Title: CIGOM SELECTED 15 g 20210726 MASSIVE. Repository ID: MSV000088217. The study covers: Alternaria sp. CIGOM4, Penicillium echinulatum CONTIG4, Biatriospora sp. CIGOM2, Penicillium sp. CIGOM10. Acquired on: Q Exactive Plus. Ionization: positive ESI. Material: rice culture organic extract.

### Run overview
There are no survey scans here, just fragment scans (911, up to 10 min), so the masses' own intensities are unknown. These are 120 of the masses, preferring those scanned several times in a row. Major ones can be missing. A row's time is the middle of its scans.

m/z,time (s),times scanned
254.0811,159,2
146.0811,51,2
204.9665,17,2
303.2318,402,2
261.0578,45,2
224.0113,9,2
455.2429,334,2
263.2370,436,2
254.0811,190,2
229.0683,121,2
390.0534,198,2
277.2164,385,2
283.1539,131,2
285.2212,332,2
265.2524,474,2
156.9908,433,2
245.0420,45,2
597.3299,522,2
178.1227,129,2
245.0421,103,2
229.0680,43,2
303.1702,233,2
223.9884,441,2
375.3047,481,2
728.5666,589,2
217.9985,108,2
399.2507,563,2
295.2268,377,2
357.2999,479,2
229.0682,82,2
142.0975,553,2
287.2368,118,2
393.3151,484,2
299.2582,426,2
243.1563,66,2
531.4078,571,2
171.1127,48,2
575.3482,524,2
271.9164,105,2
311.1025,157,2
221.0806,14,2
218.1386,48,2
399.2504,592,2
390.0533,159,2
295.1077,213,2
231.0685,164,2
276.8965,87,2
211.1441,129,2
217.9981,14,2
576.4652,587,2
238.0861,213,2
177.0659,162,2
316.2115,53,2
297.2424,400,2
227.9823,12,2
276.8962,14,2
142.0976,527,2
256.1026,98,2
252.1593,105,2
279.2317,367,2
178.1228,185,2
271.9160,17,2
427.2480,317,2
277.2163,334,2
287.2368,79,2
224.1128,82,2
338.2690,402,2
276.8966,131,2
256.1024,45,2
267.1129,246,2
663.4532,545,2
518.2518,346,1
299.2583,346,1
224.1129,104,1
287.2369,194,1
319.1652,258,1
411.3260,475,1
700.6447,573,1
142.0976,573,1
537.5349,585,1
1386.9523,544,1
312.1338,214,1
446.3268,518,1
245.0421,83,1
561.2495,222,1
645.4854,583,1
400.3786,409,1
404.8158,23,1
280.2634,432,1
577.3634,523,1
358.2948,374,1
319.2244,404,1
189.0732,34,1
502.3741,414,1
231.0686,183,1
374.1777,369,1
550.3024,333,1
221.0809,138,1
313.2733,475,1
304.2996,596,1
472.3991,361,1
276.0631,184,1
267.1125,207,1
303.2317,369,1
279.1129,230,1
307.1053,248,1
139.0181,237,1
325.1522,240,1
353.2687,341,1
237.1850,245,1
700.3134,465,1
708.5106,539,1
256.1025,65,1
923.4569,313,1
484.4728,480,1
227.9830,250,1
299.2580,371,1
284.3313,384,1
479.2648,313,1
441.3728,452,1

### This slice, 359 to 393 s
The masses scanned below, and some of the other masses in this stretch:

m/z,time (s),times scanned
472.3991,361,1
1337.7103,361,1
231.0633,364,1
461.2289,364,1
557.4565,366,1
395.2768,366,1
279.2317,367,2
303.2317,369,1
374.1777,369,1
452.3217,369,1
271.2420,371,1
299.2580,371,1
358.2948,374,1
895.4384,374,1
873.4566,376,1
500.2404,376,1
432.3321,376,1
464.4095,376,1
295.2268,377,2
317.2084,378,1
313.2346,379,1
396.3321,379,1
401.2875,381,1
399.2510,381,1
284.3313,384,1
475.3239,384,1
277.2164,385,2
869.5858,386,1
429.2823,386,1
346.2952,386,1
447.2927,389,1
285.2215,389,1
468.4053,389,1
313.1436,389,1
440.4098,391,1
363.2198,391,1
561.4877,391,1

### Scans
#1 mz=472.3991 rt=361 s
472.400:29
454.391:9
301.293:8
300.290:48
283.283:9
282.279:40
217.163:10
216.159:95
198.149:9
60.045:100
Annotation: A weak lead: Cer 27:1;O4, C27H53NO5, [M+H]+. Confidence 0.68.
Annotated peaks: 472.400 C27H54NO5+ (precursor); 454.391 C27H52NO4+; 300.290 C18H38NO2+; 282.279 C18H36NO+; 216.159 C11H22NO3+; 198.149 C11H20NO2+; 60.045 C2H6NO+

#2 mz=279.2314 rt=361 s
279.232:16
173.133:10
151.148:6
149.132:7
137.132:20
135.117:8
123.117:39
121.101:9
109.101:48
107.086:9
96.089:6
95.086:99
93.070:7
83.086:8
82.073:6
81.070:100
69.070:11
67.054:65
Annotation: The ion is C18H31O2+. Confidence 1.00. Likely class: Fatty Acyls.
Annotated peaks: 279.232 C18H31O2+ (precursor); 151.148 C11H19+; 149.132 C11H17+; 137.132 C10H17+; 135.117 C10H15+; 123.117 C9H15+; 121.101 C9H13+; 109.101 C8H13+; 107.086 C8H11+; 95.086 C7H11+; 93.070 C7H9+; 83.086 C6H11+; 81.070 C6H9+; 69.070 C5H9+; 67.054 C5H7+

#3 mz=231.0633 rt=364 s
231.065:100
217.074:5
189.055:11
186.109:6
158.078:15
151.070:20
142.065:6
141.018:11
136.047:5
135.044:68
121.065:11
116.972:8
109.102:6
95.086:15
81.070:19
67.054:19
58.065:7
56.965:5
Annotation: Tentative composition C13H11O4+. Confidence 0.83.
Annotated peaks: 231.065 C13H11O4+ (precursor); 189.055 C11H9O3+; 141.018 C6H5O4+; 135.044 C8H7O2+; 67.054 C5H7+

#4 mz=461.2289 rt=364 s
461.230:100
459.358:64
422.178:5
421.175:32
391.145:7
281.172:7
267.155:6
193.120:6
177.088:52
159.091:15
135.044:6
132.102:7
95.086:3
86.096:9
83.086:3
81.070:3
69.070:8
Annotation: Small ions: 159.091 C10H11N2+, 132.102 C6H14NO2+, 86.096 C5H12N+, 83.086 C6H11+, 69.070 C5H9+. Often a marker: 159.091 (tryptophan immonium); isomers are possible. No formula scored well. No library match.

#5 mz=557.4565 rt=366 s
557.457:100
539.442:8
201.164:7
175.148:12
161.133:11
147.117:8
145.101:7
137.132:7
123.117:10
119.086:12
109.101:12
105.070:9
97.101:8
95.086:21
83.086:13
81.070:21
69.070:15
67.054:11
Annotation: The ion is C36H61O4+. Confidence 1.00. Likely class: Fatty Acyls.
Annotated peaks: 557.457 C36H61O4+ (precursor); 201.164 C15H21+; 175.148 C13H19+; 161.133 C12H17+; 147.117 C11H15+; 145.101 C11H13+; 137.132 C10H17+; 123.117 C9H15+; 119.086 C9H11+; 109.101 C8H13+; 105.070 C8H9+; 97.101 C7H13+; 95.086 C7H11+; 83.086 C6H11+; 81.070 C6H9+; 69.070 C5H9+; 67.054 C5H7+

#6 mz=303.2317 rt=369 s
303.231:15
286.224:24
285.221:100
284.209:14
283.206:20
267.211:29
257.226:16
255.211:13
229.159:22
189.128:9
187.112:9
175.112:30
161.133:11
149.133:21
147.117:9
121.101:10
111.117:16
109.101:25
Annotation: The ion is C20H31O2+. Confidence 1.00.
Annotated peaks: 303.231 C20H31O2+ (precursor); 285.221 C20H29O+; 267.211 C20H27+; 257.226 C19H29+; 255.211 C19H27+; 229.159 C16H21O+; 189.128 C13H17O+; 187.112 C13H15O+; 175.112 C12H15O+; 161.133 C12H17+; 149.133 C11H17+; 147.117 C11H15+; 121.101 C9H13+; 111.117 C8H15+; 109.101 C8H13+

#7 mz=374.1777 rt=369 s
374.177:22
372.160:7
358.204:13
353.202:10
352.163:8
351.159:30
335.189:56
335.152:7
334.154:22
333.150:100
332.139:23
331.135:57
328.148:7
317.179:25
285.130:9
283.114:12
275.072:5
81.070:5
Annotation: Reads as metal adduct ion. Confidence 0.58.

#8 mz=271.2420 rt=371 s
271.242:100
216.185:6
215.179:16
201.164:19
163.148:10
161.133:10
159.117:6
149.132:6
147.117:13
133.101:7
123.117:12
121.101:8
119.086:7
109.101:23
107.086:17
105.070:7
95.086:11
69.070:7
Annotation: The ion is C20H31+. Confidence 1.00.
Annotated peaks: 271.242 C20H31+ (precursor); 215.179 C16H23+; 201.164 C15H21+; 163.148 C12H19+; 161.133 C12H17+; 159.117 C12H15+; 149.132 C11H17+; 147.117 C11H15+; 133.101 C10H13+; 123.117 C9H15+; 121.101 C9H13+; 119.086 C9H11+; 109.101 C8H13+; 107.086 C8H11+; 105.070 C8H9+; 95.086 C7H11+; 69.070 C5H9+

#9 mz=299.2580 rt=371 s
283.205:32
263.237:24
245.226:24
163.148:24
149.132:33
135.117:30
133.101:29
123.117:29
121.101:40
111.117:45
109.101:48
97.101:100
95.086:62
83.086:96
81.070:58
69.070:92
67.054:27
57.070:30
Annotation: The ion is C18H35O3+. Confidence 1.00.
Annotated peaks: 263.237 C18H31O+; 245.226 C18H29+; 163.148 C12H19+; 149.132 C11H17+; 135.117 C10H15+; 133.101 C10H13+; 123.117 C9H15+; 121.101 C9H13+; 111.117 C8H15+; 109.101 C8H13+; 97.101 C7H13+; 95.086 C7H11+; 83.086 C6H11+; 81.070 C6H9+; 69.070 C5H9+; 67.054 C5H7+; 57.070 C4H9+

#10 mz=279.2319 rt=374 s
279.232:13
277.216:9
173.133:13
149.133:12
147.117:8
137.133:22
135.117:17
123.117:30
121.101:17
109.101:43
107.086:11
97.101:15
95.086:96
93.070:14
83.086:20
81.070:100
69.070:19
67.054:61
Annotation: The ion is C18H31O2+. Confidence 1.00. Likely class: Fatty Acyls.
Annotated peaks: 279.232 C18H31O2+ (precursor); 149.133 C11H17+; 147.117 C11H15+; 137.133 C10H17+; 135.117 C10H15+; 123.117 C9H15+; 121.101 C9H13+; 109.101 C8H13+; 107.086 C8H11+; 97.101 C7H13+; 95.086 C7H11+; 93.070 C7H9+; 83.086 C6H11+; 81.070 C6H9+; 69.070 C5H9+; 67.054 C5H7+

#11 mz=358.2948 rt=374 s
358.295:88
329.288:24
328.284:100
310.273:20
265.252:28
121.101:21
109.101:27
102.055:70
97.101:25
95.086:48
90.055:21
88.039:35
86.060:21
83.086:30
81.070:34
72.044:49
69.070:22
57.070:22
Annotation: Tentative composition C20H40NO4+. Confidence 0.70.
Annotated peaks: 358.295 C20H40NO4+ (precursor); 328.284 C19H38NO3+; 310.273 C19H36NO2+; 265.252 C18H33O+; 121.101 C9H13+; 109.101 C8H13+; 102.055 C4H8NO2+; 97.101 C7H13+; 95.086 C7H11+; 90.055 C3H8NO2+; 88.039 C3H6NO2+; 86.060 C4H8NO+; 83.086 C6H11+; 81.070 C6H9+; 72.044 C3H6NO+; 69.070 C5H9+; 57.070 C4H9+

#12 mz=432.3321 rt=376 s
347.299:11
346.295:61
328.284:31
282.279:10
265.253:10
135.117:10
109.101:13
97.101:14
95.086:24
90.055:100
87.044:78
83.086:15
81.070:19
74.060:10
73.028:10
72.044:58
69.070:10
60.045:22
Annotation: Tentative composition C23H46NO6+. Confidence 0.69.
Annotated peaks: 346.295 C19H40NO4+; 328.284 C19H38NO3+; 282.279 C18H36NO+; 265.253 C18H33O+; 135.117 C10H15+; 109.101 C8H13+; 97.101 C7H13+; 95.086 C7H11+; 90.055 C3H8NO2+; 87.044 C4H7O2+; 83.086 C6H11+; 81.070 C6H9+; 74.060 C3H8NO+; 73.028 C3H5O2+; 72.044 C3H6NO+; 69.070 C5H9+; 60.045 C2H6NO+

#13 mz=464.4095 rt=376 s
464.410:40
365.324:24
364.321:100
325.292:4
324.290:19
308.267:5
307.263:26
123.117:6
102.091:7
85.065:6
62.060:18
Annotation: Likely formula C29H53NO3 ([M+H]+, ion C29H54NO3+). Confidence 0.81. Likely class: Fatty Acyls.
Annotated peaks: 464.410 C29H54NO3+ (precursor); 364.321 C23H42NO2+; 324.290 C20H38NO2+; 307.263 C20H35O2+; 123.117 C9H15+; 102.091 C5H12NO+; 85.065 C5H9O+; 62.060 C2H8NO+
Structure candidates for C29H53NO3 [M+H]+, most likely first: 0.20 CCCCCC=CCC=CCCCCCCCC(=O)OCCN1C(C)(C)CC(O)CC1(C)C (in silico); 0.80 something else

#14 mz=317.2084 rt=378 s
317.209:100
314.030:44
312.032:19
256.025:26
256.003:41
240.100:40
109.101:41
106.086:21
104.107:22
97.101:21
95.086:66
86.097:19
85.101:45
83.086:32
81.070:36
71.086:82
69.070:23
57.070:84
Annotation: Small ions: 109.101 C8H13+, 106.086 C4H12NO2+, 104.107 C5H14NO+, 97.101 C7H13+, 95.086 C7H11+, 86.097 C5H12N+, 85.101 C6H13+, 83.086 C6H11+, 81.070 C6H9+, 71.086 C5H11+, 69.070 C5H9+, 57.070 C4H9+. Often a marker: 104.107 (choline); isomers are possible. No formula scored well. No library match.

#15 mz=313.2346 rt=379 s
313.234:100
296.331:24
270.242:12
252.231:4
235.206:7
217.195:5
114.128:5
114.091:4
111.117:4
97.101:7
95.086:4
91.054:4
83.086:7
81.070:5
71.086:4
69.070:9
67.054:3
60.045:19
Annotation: Small ions: 114.128 C7H16N+, 111.117 C8H15+, 97.101 C7H13+, 95.086 C7H11+, 91.054 C7H7+, 83.086 C6H11+, 81.070 C6H9+, 71.086 C5H11+, 69.070 C5H9+, 67.054 C5H7+, 60.045 C2H6NO+. No formula scored well. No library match.

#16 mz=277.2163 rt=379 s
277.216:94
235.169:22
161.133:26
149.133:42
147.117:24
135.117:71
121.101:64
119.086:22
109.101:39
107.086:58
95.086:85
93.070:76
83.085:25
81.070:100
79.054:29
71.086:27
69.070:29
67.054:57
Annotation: The ion is C18H29O2+. Confidence 1.00.
Annotated peaks: 277.216 C18H29O2+ (precursor); 235.169 C15H23O2+; 161.133 C12H17+; 149.133 C11H17+; 147.117 C11H15+; 135.117 C10H15+; 121.101 C9H13+; 119.086 C9H11+; 109.101 C8H13+; 107.086 C8H11+; 95.086 C7H11+; 93.070 C7H9+; 83.085 C6H11+; 81.070 C6H9+; 79.054 C6H7+; 71.086 C5H11+; 69.070 C5H9+; 67.054 C5H7+

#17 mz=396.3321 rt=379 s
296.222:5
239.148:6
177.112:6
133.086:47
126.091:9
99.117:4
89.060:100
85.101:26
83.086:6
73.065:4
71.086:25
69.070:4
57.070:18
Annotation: [M+NH4]+ of C20H42O6; a weak lead is 2-[2-[2-[2-(2-decoxyethoxy)ethoxy]ethoxy]ethoxy]ethanol, CCCCCCCCCCOCCOCCOCCOCCOCCO or something close to it. Confidence 0.51. Likely class: Organooxygen compounds.
Annotated peaks: 177.112 C8H17O4+; 133.086 C6H13O3+; 99.117 C7H15+; 89.060 C4H9O2+; 85.101 C6H13+; 83.086 C6H11+; 73.065 C4H9O+; 71.086 C5H11+; 69.070 C5H9+; 57.070 C4H9+

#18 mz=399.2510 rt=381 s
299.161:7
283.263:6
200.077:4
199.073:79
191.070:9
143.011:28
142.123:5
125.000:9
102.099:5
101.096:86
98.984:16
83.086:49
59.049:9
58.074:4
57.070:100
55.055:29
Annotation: C18H39O7P, seen as [M+H]+. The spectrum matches Tri(butoxyethyl)phosphate, CCCCOCCOP(=O)(OCCOCCCC)OCCOCCCC (MSI level 2). (Organic acids and derivatives / Organic phosphoric acids and derivatives).
Annotated peaks: 299.161 C12H28O6P+; 199.073 C6H16O5P+; 143.011 C2H8O5P+; 125.000 C2H6O4P+; 101.096 C6H13O+; 98.984 H4O4P+; 83.086 C6H11+; 59.049 C3H7O+; 57.070 C4H9+; 55.055 C4H7+

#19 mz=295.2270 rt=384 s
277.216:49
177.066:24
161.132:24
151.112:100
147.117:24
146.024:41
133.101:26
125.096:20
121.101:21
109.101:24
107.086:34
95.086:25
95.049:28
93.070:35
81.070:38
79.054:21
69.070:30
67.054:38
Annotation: A weak lead: FA 18:3;O, C18H30O3, [M+H]+. Confidence 0.69.
Annotated peaks: 277.216 C18H29O2+; 161.132 C12H17+; 151.112 C10H15O+; 147.117 C11H15+; 133.101 C10H13+; 125.096 C8H13O+; 121.101 C9H13+; 109.101 C8H13+; 107.086 C8H11+; 95.086 C7H11+; 95.049 C6H7O+; 93.070 C7H9+; 81.070 C6H9+; 79.054 C6H7+; 69.070 C5H9+; 67.054 C5H7+

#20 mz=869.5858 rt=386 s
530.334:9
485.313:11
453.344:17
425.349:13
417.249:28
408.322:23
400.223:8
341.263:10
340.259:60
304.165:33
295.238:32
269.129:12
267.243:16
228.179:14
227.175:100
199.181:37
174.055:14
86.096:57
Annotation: Likely formula C46H76N8O8 ([M+H]+, ion C46H77N8O8+). Confidence 0.86.
Annotated peaks: 530.334 C28H44N5O5+; 485.313 C27H41N4O4+; 425.349 C23H45N4O3+; 408.322 C23H42N3O3+; 400.223 C22H30N3O4+; 340.259 C18H34N3O3+; 304.165 C16H22N3O3+; 295.238 C17H31N2O2+; 269.129 C16H17N2O2+; 267.243 C16H31N2O+; 227.175 C12H23N2O2+; 199.181 C11H23N2O+; 174.055 C10H8NO2+; 86.096 C5H12N+
Structure candidates for C46H76N8O8 [M+H]+, most likely first: 0.12 CC(C)CC1NC(=O)C(CC(=O)c2ccccc2N)NC(=O)C(CC(C)C)NC(=O)C(CC(C)C)NC(=O)C(CC(C)C)NC(=O)C(CC(C)C)NC(=O)C(CC(C)C)NC1=O (in silico); 0.88 something else

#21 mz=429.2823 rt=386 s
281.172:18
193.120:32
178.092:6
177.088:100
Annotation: Ranked ion formulas (unconfirmed): C21H42NaO7+ 0.64. If right, neutral C21H42O7, [M+Na]+. Assuming C21H42NaO7+: assigned product ions: 281.172 C14H26NaO4+, 193.120 C10H18NaO2+. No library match.

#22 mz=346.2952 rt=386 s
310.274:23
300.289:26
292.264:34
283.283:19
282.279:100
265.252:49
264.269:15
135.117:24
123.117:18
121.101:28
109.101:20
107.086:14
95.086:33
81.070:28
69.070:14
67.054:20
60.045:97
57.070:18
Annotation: [M+H]+ of C19H39NO4; a weak lead is N-[(2S,3S,4R)-1,3,4-trihydroxyoctadecan-2-yl]formamide, CCCCCCCCCCCCCCC(O)C(O)C(CO)NC=O or something close to it. Confidence 0.50.
Annotated peaks: 310.274 C19H36NO2+; 300.289 C18H38NO2+; 292.264 C19H34NO+; 282.279 C18H36NO+; 265.252 C18H33O+; 264.269 C18H34N+; 135.117 C10H15+; 123.117 C9H15+; 121.101 C9H13+; 109.101 C8H13+; 107.086 C8H11+; 95.086 C7H11+; 81.070 C6H9+; 69.070 C5H9+; 67.054 C5H7+; 60.045 C2H6NO+; 57.070 C4H9+
Structure candidates for C19H39NO4 [M+H]+, most likely first: 0.11 N-[(2S,3S,4R)-1,3,4-trihydroxyoctadecan-2-yl]formamide, CCCCCCCCCCCCCCC(O)C(O)C(CO)NC=O; 0.89 something else

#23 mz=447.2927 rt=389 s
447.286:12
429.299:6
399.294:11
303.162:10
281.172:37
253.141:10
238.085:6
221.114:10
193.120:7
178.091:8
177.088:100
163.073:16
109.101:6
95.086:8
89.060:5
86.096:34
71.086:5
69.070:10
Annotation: Small ions: 109.101 C8H13+, 95.086 C7H11+, 89.060 C4H9O2+, 86.096 C5H12N+, 71.086 C5H11+, 69.070 C5H9+. No formula scored well. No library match.

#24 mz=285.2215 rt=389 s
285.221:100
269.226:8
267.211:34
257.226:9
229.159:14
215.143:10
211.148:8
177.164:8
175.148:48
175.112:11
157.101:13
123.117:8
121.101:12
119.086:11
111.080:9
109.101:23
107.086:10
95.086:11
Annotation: The ion is C20H29O+. Confidence 1.00.
Annotated peaks: 285.221 C20H29O+ (precursor); 267.211 C20H27+; 257.226 C19H29+; 229.159 C16H21O+; 215.143 C15H19O+; 211.148 C16H19+; 177.164 C13H21+; 175.148 C13H19+; 175.112 C12H15O+; 157.101 C12H13+; 123.117 C9H15+; 121.101 C9H13+; 119.086 C9H11+; 111.080 C7H11O+; 109.101 C8H13+; 107.086 C8H11+; 95.086 C7H11+

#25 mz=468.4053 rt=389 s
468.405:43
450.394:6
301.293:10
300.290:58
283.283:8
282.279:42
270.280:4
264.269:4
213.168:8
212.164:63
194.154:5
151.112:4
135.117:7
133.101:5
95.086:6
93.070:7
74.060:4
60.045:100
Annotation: Likely the lipid Cer 28:2;O3 (C28H53NO4, [M+H]+). Confidence 0.79.
Annotated peaks: 468.405 C28H54NO4+ (precursor); 450.394 C28H52NO3+; 300.290 C18H38NO2+; 282.279 C18H36NO+; 270.280 C17H36NO+; 264.269 C18H34N+; 212.164 C12H22NO2+; 194.154 C12H20NO+; 151.112 C10H15O+; 135.117 C10H15+; 133.101 C10H13+; 95.086 C7H11+; 93.070 C7H9+; 74.060 C3H8NO+; 60.045 C2H6NO+

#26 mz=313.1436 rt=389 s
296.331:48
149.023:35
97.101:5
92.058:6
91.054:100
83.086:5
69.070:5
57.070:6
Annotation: [M+H]+ of C19H20O4; probably Benzyl butyl phthalate, CCCCOC(=O)c1ccccc1C(=O)OCc1ccccc1 or a near isomer. Confidence 0.85. Likely class: Benzene and substituted derivatives.
Annotated peaks: 149.023 C8H5O3+; 97.101 C7H13+; 91.054 C7H7+; 83.086 C6H11+; 69.070 C5H9+; 57.070 C4H9+
Structure candidates for C19H20O4 [M+H]+, most likely first: 0.36 Benzyl butyl phthalate, CCCCOC(=O)c1ccccc1C(=O)OCc1ccccc1; 0.64 something else

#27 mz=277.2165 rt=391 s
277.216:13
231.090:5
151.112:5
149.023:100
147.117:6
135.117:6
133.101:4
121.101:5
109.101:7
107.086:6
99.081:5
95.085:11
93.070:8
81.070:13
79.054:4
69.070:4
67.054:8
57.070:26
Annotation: The ion is C18H29O2+. Much of the strong signal is not assigned to this ion.

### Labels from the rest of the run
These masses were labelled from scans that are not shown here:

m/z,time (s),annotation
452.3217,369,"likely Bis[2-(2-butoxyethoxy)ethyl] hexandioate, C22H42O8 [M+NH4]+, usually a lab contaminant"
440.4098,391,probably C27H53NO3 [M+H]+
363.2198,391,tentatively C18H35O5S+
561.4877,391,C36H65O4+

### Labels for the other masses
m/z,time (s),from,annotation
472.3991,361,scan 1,"tentatively Cer 27:1;O4, C27H53NO5 [M+H]+"
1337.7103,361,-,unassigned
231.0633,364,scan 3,tentatively C13H11O4+
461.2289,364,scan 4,unassigned
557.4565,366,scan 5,C36H61O4+
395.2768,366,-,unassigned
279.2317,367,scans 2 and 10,C18H31O2+
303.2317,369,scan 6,C20H31O2+
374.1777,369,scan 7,probably a metal adduct ion
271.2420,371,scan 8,C20H31+
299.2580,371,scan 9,C18H35O3+
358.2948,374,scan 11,tentatively C20H40NO4+
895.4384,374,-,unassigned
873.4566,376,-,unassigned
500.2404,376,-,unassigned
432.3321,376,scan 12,tentatively C23H46NO6+
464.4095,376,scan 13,probably C29H53NO3 [M+H]+
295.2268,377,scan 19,"tentatively FA 18:3;O, C18H30O3 [M+H]+"
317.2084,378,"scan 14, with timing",probably [M+Na]+ of the molecule that gives 295.2268 (tentatively FA 18:3;O)
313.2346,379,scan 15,unassigned
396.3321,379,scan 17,"tentatively 2-[2-[2-[2-(2-decoxyethoxy)ethoxy]ethoxy]ethoxy]ethanol or an isomer, C20H42O6 [M+NH4]+, usually a lab contaminant"
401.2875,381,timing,"probably [M+Na]+ of the molecule that gives 396.3321 (C20H42O6), usually a lab contaminant"
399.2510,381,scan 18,"putatively Tri(butoxyethyl)phosphate, C18H39O7P [M+H]+, usually a lab contaminant"
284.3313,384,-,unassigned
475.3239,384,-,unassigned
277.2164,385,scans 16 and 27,C18H29O2+
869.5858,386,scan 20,probably C46H76N8O8 [M+H]+
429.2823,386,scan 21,unassigned
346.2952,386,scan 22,"tentatively N-[(2S,3S,4R)-1,3,4-trihydroxyoctadecan-2-yl]formamide or an isomer, C19H39NO4 [M+H]+"
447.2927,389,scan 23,unassigned
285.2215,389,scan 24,C20H29O+
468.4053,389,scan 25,"likely Cer 28:2;O3, C28H53NO4 [M+H]+"
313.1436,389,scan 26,"likely Benzyl butyl phthalate or an isomer, C19H20O4 [M+H]+, usually a lab contaminant"

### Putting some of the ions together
- At 377 s, 2 masses probably come from one molecule, tentatively FA 18:3;O (C18H30O3): 295.2268 [M+H]+ and 317.2084 [M+Na]+.
- At 379 s, 2 masses probably come from one molecule, tentatively 2-[2-[2-[2-(2-decoxyethoxy)ethoxy]ethoxy]ethoxy]ethanol or an isomer (C20H42O6), usually a lab contaminant: 396.3321 [M+NH4]+ and 401.2875 [M+Na]+.